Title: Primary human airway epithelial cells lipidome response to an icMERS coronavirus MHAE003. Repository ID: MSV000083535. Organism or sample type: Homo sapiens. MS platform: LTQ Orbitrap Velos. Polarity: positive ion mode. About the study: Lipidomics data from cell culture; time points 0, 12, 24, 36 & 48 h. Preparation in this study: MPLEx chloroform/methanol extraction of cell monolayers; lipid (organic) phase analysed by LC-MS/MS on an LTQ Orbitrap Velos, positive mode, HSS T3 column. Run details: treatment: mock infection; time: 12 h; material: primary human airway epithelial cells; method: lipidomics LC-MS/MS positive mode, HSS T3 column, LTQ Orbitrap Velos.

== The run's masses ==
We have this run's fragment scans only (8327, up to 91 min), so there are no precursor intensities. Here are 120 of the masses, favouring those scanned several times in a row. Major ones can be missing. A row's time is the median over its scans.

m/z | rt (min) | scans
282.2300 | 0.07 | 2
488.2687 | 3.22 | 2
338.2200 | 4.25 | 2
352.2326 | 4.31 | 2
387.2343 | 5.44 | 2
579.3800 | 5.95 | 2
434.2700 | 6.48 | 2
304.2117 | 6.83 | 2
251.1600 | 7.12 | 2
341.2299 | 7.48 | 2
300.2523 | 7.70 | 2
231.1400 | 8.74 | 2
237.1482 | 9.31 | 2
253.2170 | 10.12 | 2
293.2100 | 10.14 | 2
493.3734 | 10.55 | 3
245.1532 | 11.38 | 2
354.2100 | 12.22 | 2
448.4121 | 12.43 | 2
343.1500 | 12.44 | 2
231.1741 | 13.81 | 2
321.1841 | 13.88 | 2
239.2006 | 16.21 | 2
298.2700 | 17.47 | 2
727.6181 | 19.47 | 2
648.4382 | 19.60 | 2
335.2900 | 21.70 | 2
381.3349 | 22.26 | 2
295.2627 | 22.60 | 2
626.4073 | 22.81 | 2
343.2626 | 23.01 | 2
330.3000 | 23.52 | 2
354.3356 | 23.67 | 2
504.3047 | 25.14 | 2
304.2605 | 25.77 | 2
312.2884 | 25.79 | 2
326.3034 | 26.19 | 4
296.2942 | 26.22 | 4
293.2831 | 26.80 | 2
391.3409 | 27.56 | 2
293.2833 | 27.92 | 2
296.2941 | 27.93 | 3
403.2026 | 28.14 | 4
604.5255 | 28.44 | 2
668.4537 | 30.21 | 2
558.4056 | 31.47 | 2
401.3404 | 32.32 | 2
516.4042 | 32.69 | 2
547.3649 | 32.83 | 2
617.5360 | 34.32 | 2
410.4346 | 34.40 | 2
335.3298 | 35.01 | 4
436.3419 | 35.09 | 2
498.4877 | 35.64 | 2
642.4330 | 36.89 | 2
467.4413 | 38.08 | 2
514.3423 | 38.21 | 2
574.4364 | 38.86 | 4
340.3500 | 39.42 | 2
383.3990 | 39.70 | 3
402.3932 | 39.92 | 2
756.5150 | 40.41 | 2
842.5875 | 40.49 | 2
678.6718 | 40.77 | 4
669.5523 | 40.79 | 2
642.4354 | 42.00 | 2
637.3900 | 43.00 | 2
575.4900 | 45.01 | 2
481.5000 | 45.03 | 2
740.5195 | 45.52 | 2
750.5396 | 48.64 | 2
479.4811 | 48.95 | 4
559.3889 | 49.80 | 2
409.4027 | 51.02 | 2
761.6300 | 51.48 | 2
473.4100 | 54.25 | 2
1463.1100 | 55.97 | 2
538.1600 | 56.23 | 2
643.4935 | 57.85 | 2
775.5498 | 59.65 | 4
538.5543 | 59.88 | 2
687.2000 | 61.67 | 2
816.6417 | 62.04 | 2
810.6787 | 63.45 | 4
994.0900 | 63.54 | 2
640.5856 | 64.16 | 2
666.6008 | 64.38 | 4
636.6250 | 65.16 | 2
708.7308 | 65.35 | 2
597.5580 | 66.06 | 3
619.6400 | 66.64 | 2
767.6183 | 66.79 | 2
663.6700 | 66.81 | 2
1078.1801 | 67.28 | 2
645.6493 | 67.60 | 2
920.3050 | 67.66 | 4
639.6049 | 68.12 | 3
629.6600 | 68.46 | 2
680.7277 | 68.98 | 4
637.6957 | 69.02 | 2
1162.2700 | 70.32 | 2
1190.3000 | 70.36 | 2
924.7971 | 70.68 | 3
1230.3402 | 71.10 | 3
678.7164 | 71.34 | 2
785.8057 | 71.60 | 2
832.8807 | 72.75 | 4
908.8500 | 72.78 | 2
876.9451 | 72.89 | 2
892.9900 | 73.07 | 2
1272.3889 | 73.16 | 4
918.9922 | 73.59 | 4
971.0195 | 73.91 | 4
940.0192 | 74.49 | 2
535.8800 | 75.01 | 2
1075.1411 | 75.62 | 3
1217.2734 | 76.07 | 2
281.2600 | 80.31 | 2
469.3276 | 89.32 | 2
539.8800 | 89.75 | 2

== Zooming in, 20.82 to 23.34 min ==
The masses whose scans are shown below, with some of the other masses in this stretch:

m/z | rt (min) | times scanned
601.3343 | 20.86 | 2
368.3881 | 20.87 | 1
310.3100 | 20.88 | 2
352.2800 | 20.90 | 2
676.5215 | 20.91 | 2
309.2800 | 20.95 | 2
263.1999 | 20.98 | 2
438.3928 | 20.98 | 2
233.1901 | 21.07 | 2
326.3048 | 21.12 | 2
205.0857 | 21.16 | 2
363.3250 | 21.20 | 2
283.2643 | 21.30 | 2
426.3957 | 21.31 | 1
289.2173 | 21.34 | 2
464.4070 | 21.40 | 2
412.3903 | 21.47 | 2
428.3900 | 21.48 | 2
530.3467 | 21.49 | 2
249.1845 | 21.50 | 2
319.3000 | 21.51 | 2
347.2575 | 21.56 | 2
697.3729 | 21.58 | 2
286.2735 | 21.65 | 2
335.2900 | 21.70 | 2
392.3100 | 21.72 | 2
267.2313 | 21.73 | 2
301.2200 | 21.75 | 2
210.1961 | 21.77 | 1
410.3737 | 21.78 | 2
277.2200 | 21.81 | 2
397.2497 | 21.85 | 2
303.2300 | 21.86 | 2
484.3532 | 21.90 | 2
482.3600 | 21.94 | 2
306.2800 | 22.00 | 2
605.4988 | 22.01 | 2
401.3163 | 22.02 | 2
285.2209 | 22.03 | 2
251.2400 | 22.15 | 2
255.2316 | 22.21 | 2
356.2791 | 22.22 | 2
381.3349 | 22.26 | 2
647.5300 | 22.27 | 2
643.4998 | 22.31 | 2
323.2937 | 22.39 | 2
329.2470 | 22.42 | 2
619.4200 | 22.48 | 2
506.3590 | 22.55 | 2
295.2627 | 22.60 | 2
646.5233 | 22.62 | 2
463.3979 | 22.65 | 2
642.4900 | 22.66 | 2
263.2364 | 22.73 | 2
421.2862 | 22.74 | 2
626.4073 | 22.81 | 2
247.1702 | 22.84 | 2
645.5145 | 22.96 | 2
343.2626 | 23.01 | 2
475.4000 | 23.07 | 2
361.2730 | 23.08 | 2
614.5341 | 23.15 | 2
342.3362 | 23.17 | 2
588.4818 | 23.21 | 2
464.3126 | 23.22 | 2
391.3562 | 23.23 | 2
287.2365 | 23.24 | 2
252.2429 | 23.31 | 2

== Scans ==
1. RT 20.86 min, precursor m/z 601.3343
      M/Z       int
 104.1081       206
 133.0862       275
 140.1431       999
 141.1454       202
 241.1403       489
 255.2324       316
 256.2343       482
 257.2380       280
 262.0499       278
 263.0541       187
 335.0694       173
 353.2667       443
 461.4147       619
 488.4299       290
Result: The ion is C27H54O12P+. Another ion of the same compound would help confirm this.

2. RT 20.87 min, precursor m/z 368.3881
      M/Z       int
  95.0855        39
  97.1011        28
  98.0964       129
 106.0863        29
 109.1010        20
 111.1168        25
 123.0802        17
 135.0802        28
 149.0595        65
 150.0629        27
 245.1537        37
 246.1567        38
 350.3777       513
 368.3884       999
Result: C24H50NO+ fits the precursor's mass; [M+H]+ of C24H49NO. Structure not assigned.
Annotated peaks:
  368.3884 C24H50NO+ precursor
  350.3777 C24H48N+ loss of H2O
  111.1168 C8H15+
  98.0964 C6H12N+
  97.1011 C7H13+
  95.0855 C7H11+

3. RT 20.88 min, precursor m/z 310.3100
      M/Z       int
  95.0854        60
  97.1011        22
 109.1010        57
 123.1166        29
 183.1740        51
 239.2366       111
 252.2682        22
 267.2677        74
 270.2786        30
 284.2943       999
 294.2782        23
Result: The ion is C20H40NO+.
Annotated peaks:
  284.2943 C18H38NO+ loss of C2H2
  267.2677 C18H35O+ loss of C2H5N
  239.2366 C16H31O+ loss of C4H9N
  183.1740 C12H23O+
  109.1010 C8H13+
  95.0854 C7H11+

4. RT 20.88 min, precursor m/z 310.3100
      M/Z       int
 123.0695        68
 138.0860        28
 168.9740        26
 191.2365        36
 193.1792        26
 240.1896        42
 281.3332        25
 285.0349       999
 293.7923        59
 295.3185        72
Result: Tentative composition C20H40NO+. Some main peaks are unassigned, so the spectrum may be mixed.

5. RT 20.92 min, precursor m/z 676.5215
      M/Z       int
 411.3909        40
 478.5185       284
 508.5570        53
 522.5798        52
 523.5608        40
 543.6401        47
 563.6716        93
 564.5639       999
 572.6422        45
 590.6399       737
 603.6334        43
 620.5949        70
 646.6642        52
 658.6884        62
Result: Reads as inorganic or metal-containing ion.

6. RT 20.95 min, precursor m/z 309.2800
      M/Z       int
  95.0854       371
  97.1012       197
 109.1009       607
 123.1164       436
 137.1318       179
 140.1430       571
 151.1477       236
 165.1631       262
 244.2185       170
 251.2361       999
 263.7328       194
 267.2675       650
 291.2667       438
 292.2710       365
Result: Low-mass fragments fit 165.1631 C12H21+, 151.1477 C11H19+, 137.1318 C10H17+, 123.1164 C9H15+, 109.1009 C8H13+, 97.1012 C7H13+, 95.0854 C7H11+.

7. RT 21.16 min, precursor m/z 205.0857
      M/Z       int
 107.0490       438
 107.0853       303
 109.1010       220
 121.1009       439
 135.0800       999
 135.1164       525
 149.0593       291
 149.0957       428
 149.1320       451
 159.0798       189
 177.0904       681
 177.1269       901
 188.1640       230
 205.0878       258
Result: The ion is C12H13O3+.
Annotated peaks:
  205.0878 C12H13O3+ precursor
  177.0904 C11H13O2+ loss of CO
  159.0798 C11H11O+ loss of CH2O2
  149.0957 C10H13O+ loss of C2O2
  149.0593 C9H9O2+ loss of C3H4O
  135.0800 C9H11O+ loss of C3H2O2
  121.1009 C9H13+ loss of C3O3
  107.0853 C8H11+ loss of C4H2O3
  107.0490 C7H7O+ loss of C5H6O2

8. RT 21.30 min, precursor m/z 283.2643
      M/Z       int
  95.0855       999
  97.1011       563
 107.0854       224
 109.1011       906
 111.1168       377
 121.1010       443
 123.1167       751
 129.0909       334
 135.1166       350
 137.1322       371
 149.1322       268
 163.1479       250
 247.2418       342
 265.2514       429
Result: C18H35O2+; most likely C18H34O2 as [M+H]+. No structure assigned.
Annotated peaks:
  265.2514 C18H33O+ loss of H2O
  247.2418 C18H31+ loss of 2 H2O
  149.1322 C11H17+
  137.1322 C10H17+
  135.1166 C10H15+
  129.0909 C7H13O2+
  123.1167 C9H15+
  121.1010 C9H13+
  111.1168 C8H15+
  109.1011 C8H13+
  107.0854 C8H11+
  97.1011 C7H13+
  95.0855 C7H11+

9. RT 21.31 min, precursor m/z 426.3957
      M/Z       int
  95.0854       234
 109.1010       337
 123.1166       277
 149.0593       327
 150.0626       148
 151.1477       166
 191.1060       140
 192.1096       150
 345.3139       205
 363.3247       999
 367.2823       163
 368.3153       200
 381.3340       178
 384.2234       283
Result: Low-mass fragments fit 151.1477 C11H19+, 123.1166 C9H15+, 109.1010 C8H13+, 95.0854 C7H11+.

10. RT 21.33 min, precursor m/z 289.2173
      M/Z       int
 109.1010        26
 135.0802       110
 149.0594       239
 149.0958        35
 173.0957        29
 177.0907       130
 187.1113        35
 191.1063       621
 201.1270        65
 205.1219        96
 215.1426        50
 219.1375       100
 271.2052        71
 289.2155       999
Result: The ion is C19H29O2+.
Annotated peaks:
  289.2155 C19H29O2+ precursor
  271.2052 C19H27O+ loss of H2O
  219.1375 C14H19O2+ loss of C5H10
  215.1426 C15H19O+ loss of C4H10O
  205.1219 C13H17O2+ loss of C6H12
  201.1270 C14H17O+ loss of C5H12O
  191.1063 C12H15O2+ loss of C7H14
  187.1113 C13H15O+
  177.0907 C11H13O2+
  173.0957 C12H13O+
  149.0958 C10H13O+
  149.0594 C9H9O2+
  135.0802 C9H11O+
  109.1010 C8H13+

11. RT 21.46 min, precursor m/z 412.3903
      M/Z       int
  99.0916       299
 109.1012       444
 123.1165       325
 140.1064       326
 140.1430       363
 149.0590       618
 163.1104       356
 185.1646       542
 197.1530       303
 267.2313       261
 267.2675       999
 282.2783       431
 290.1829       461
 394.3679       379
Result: Low-mass fragments fit 140.1430 C9H18N+, 123.1165 C9H15+, 109.1012 C8H13+, 99.0916 C5H11N2+.

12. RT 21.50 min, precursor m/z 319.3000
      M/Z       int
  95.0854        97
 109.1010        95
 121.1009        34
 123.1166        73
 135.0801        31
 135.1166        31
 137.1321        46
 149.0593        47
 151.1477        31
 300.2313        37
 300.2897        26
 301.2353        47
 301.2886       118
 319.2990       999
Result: The ion is C22H39O+. Class: Fatty Acyls.
Annotated peaks:
  319.2990 C22H39O+ precursor
  301.2886 C22H37+ loss of H2O
  151.1477 C11H19+
  137.1321 C10H17+
  135.1166 C10H15+
  135.0801 C9H11O+
  123.1166 C9H15+
  121.1009 C9H13+
  109.1010 C8H13+
  95.0854 C7H11+

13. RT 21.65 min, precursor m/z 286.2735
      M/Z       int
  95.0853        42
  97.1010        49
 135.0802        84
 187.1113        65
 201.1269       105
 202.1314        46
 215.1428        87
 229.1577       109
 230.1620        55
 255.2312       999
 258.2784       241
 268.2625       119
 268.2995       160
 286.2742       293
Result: C17H36NO2+; most likely C17H35NO2 as [M+H]+. No structure assigned. Class: Fatty Acyls.
Chance of each structure for C17H35NO2 [M+H]+:
  N-(2-hydroxyethyl)-N-methyltetradecanamide, CCCCCCCCCCCCCC(=O)N(C)CCO: 0.32
  2-(methylamino)ethyl tetradecanoate, CCCCCCCCCCCCCC(=O)OCCNC: 0.05
  2-aminoethyl pentadecanoate, CCCCCCCCCCCCCCC(=O)OCCN: 0.03
  other: 0.60
Annotated peaks:
  286.2742 C17H36NO2+ precursor
  268.2625 C17H34NO+ loss of H2O
  258.2784 C16H36NO+ loss of CO
  255.2312 C16H31O2+ loss of CH5N
  97.1010 C7H13+
  95.0853 C7H11+

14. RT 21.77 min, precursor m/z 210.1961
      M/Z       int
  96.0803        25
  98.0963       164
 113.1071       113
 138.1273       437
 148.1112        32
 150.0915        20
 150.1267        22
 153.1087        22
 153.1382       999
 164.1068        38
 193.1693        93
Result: C12H24N3+; most likely C12H23N3 as [M+H]+. No structure assigned.
Annotated peaks:
  193.1693 C12H21N2+ loss of NH3
  153.1382 C9H17N2+ loss of C3H7N
  138.1273 C9H16N+ loss of C3H8N2
  113.1071 C6H13N2+ loss of C6H11N
  98.0963 C6H12N+

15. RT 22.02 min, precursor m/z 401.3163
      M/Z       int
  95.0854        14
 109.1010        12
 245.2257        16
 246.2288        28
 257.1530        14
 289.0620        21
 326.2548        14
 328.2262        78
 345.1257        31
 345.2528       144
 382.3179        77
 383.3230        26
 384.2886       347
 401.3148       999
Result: C25H41N2O2+; most likely C25H40N2O2 as [M+H]+. No structure assigned.
Annotated peaks:
  401.3148 C25H41N2O2+ precursor
  384.2886 C25H38NO2+ loss of NH3
  345.2528 C21H33N2O2+ loss of C4H8
  328.2262 C21H30NO2+ loss of C4H11N
  257.1530 C17H21O2+
  245.2257 C18H29+

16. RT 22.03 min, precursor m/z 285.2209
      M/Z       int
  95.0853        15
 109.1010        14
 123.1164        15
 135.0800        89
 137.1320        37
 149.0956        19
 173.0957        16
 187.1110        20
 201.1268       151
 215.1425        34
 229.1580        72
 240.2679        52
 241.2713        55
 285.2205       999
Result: The ion is C20H29O+.
Annotated peaks:
  285.2205 C20H29O+ precursor
  229.1580 C16H21O+ loss of C4H8
  215.1425 C15H19O+ loss of C5H10
  201.1268 C14H17O+ loss of C6H12
  187.1110 C13H15O+ loss of C7H14
  173.0957 C12H13O+
  149.0956 C10H13O+
  137.1320 C10H17+
  135.0800 C9H11O+
  123.1164 C9H15+
  109.1010 C8H13+
  95.0853 C7H11+

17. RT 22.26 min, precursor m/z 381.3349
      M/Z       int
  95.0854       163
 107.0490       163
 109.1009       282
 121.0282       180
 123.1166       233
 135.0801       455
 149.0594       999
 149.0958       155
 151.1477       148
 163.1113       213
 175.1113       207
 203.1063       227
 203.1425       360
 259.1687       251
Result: Formula only (level 4): ion C24H45O3+; adduct uncertain.
Annotated peaks:
  203.1425 C14H19O+
  175.1113 C12H15O+
  163.1113 C11H15O+
  151.1477 C11H19+
  149.0958 C10H13O+
  135.0801 C9H11O+
  123.1166 C9H15+
  109.1009 C8H13+
  107.0490 C7H7O+
  95.0854 C7H11+

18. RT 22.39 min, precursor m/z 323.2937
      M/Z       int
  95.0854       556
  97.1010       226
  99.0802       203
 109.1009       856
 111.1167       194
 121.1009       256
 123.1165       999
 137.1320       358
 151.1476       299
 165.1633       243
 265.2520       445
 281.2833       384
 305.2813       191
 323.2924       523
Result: The ion is C21H39O2+.
Annotated peaks:
  323.2924 C21H39O2+ precursor
  281.2833 C19H37O+ loss of C2H2O
  265.2520 C18H33O+ loss of C3H6O
  165.1633 C12H21+
  151.1476 C11H19+
  137.1320 C10H17+
  123.1165 C9H15+
  121.1009 C9H13+
  111.1167 C8H15+
  109.1009 C8H13+
  99.0802 C6H11O+
  97.1010 C7H13+
  95.0854 C7H11+

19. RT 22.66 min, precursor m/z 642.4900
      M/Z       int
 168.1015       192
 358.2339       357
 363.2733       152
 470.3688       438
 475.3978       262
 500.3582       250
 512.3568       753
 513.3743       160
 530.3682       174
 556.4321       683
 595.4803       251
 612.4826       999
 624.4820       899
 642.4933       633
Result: Level 4: C36H67NO8 | [M+H]+.
Annotated peaks:
  642.4933 C36H68NO8+ precursor
  624.4820 C36H66NO7+ loss of H2O
  612.4826 C35H66NO7+ loss of CH2O
  595.4803 C35H65NO6+•
  530.3682 C28H52NO8+
  513.3743 C29H53O7+
  512.3568 C28H50NO7+
  500.3582 C27H50NO7+
  475.3978 C27H55O6+
  363.2733 C19H39O6+
  168.1015 C9H14NO2+

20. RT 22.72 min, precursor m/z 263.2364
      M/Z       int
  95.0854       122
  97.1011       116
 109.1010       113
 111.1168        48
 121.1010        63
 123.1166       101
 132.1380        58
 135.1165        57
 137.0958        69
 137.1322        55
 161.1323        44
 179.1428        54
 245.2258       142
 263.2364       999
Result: The ion is C18H31O+.
Annotated peaks:
  263.2364 C18H31O+ precursor
  245.2258 C18H29+ loss of H2O
  179.1428 C12H19O+ loss of C6H12
  161.1323 C12H17+
  137.1322 C10H17+
  137.0958 C9H13O+
  135.1165 C10H15+
  123.1166 C9H15+
  121.1010 C9H13+
  111.1168 C8H15+
  109.1010 C8H13+
  97.1011 C7H13+
  95.0854 C7H11+

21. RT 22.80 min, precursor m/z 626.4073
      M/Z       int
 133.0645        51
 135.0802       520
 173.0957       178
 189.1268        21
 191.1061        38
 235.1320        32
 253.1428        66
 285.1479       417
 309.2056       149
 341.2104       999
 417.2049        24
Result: C37H56NO7+; most likely C37H52O7 as [M+NH4]+. No structure assigned. Class: Benzene and substituted derivatives.
Annotated peaks:
  341.2104 C22H29O3+
  309.2056 C18H29O4+
  285.1479 C18H21O3+
  253.1428 C14H21O4+
  173.0957 C12H13O+
  135.0802 C9H11O+
  133.0645 C9H9O+

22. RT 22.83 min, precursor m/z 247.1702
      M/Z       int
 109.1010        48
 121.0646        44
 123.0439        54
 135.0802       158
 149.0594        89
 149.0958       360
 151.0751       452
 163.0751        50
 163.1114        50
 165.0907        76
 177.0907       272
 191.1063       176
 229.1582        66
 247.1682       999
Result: The ion is C16H23O2+.
Annotated peaks:
  247.1682 C16H23O2+ precursor
  229.1582 C16H21O+ loss of H2O
  191.1063 C12H15O2+ loss of C4H8
  177.0907 C11H13O2+ loss of C5H10
  165.0907 C10H13O2+ loss of C6H10
  163.1114 C11H15O+ loss of C5H8O
  163.0751 C10H11O2+ loss of C6H12
  151.0751 C9H11O2+ loss of C7H12
  149.0958 C10H13O+ loss of C6H10O
  149.0594 C9H9O2+ loss of C7H14
  135.0802 C9H11O+
  123.0439 C7H7O2+
  121.0646 C8H9O+
  109.1010 C8H13+

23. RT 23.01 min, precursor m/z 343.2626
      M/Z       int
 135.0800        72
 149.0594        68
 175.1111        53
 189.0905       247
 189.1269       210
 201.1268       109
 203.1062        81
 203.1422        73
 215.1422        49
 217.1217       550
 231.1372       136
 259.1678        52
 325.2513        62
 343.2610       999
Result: Tentative composition C23H35O2+.
Annotated peaks:
  343.2610 C23H35O2+ precursor
  325.2513 C23H33O+ loss of H2O
  259.1678 C17H23O2+ loss of C6H12
  231.1372 C15H19O2+
  217.1217 C14H17O2+
  215.1422 C15H19O+
  203.1422 C14H19O+
  203.1062 C13H15O2+
  201.1268 C14H17O+
  189.1269 C13H17O+
  189.0905 C12H13O2+
  175.1111 C12H15O+
  149.0594 C9H9O2+
  135.0800 C9H11O+

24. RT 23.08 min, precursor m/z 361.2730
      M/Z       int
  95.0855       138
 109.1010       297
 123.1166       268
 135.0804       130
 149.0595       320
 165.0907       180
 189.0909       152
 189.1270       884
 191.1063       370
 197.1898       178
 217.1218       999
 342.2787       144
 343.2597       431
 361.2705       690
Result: The ion is C23H37O3+.
Annotated peaks:
  361.2705 C23H37O3+ precursor
  217.1218 C14H17O2+
  197.1898 C13H25O+
  191.1063 C12H15O2+
  189.1270 C13H17O+
  189.0909 C12H13O2+
  165.0907 C10H13O2+
  149.0595 C9H9O2+
  135.0804 C9H11O+
  123.1166 C9H15+
  109.1010 C8H13+
  95.0855 C7H11+

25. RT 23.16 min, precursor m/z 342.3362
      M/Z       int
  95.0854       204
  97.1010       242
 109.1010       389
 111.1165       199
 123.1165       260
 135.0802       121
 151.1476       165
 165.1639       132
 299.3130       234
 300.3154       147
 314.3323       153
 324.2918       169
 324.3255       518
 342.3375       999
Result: Tentative composition C21H44NO2+.
Annotated peaks:
  342.3375 C21H44NO2+ precursor
  324.3255 C21H42NO+ loss of H2O
  165.1639 C12H21+
  151.1476 C11H19+
  123.1165 C9H15+
  111.1165 C8H15+
  109.1010 C8H13+
  97.1010 C7H13+
  95.0854 C7H11+

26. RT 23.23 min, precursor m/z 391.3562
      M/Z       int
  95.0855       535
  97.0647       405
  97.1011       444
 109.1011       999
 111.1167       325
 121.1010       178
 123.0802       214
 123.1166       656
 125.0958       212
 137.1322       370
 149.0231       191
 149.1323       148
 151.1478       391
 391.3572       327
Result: Level 4: C26H46O2 | [M+H]+.
Annotated peaks:
  391.3572 C26H47O2+ precursor
  151.1478 C11H19+
  149.1323 C11H17+
  137.1322 C10H17+
  125.0958 C8H13O+
  123.1166 C9H15+
  123.0802 C8H11O+
  121.1010 C9H13+
  111.1167 C8H15+
  109.1011 C8H13+
  97.1011 C7H13+
  97.0647 C6H9O+
  95.0855 C7H11+

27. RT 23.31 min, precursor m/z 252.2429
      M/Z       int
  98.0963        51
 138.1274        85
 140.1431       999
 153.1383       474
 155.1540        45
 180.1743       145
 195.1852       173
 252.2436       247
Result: C15H30N3+; most likely C15H29N3 as [M+H]+. No structure assigned.
Annotated peaks:
  252.2436 C15H30N3+ precursor
  195.1852 C12H23N2+ loss of C3H7N
  180.1743 C12H22N+ loss of C3H8N2
  155.1540 C9H19N2+ loss of C6H11N
  153.1383 C9H17N2+ loss of C6H13N
  140.1431 C9H18N+
  138.1274 C9H16N+
  98.0963 C6H12N+

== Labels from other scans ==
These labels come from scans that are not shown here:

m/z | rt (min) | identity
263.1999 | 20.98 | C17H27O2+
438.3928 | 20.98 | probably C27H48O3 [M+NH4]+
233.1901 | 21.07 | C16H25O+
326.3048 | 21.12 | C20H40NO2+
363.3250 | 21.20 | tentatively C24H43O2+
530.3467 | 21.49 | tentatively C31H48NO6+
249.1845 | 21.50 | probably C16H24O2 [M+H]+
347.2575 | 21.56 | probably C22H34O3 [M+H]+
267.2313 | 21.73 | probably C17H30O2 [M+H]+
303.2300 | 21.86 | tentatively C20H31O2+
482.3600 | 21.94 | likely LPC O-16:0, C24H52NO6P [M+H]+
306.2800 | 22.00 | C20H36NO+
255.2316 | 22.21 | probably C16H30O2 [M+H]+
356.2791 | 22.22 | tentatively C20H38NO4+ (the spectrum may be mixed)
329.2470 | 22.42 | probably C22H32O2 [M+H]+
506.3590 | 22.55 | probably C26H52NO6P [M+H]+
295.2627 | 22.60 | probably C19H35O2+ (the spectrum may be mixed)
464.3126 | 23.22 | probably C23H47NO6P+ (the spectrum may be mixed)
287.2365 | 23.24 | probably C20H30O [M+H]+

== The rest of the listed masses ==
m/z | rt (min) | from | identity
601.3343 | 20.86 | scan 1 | probably C27H54O12P+
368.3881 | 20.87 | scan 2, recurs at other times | probably C24H49NO [M+H]+ (perhaps background, or a peak's tail)
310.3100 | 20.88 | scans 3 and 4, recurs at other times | C20H40NO+ (perhaps background, or a peak's tail)
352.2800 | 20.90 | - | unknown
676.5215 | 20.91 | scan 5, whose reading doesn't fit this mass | unknown
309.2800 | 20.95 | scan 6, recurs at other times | unknown (perhaps background, or a peak's tail)
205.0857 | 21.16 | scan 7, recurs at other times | C12H13O3+ (perhaps background, or a peak's tail)
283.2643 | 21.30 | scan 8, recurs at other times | probably C18H34O2 [M+H]+ (perhaps background, or a peak's tail)
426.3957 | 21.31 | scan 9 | unknown
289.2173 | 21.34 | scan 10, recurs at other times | C19H29O2+ (perhaps background, or a peak's tail)
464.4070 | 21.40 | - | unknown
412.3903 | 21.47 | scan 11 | unknown
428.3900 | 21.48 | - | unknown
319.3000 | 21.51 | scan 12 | C22H39O+
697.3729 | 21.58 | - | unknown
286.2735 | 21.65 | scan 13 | probably C17H35NO2 [M+H]+
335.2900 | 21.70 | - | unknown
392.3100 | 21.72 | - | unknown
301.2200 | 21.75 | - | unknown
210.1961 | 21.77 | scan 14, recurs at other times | probably C12H23N3 [M+H]+ (perhaps background, or a peak's tail)
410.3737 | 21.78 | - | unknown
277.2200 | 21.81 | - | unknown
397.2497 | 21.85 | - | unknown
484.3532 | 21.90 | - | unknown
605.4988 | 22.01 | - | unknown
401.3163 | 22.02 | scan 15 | probably C25H40N2O2 [M+H]+
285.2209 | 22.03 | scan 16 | C20H29O+
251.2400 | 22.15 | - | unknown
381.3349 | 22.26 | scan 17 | C24H45O3+
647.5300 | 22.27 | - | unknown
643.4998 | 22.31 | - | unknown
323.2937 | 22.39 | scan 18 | C21H39O2+
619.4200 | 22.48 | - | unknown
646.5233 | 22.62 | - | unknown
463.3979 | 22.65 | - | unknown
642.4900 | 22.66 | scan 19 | probably C36H67NO8 [M+H]+
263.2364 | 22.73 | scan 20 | C18H31O+
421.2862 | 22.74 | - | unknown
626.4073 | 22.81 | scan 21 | probably C37H52O7 [M+NH4]+
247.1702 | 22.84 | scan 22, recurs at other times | C16H23O2+ (perhaps background, or a peak's tail)
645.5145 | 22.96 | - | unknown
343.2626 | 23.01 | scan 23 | tentatively C23H35O2+
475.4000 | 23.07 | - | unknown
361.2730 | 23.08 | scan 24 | C23H37O3+
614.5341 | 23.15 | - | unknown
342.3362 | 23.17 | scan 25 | tentatively C21H44NO2+
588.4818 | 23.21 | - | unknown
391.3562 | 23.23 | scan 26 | probably C26H46O2 [M+H]+
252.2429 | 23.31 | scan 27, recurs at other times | probably C15H29N3 [M+H]+ (perhaps background, or a peak's tail)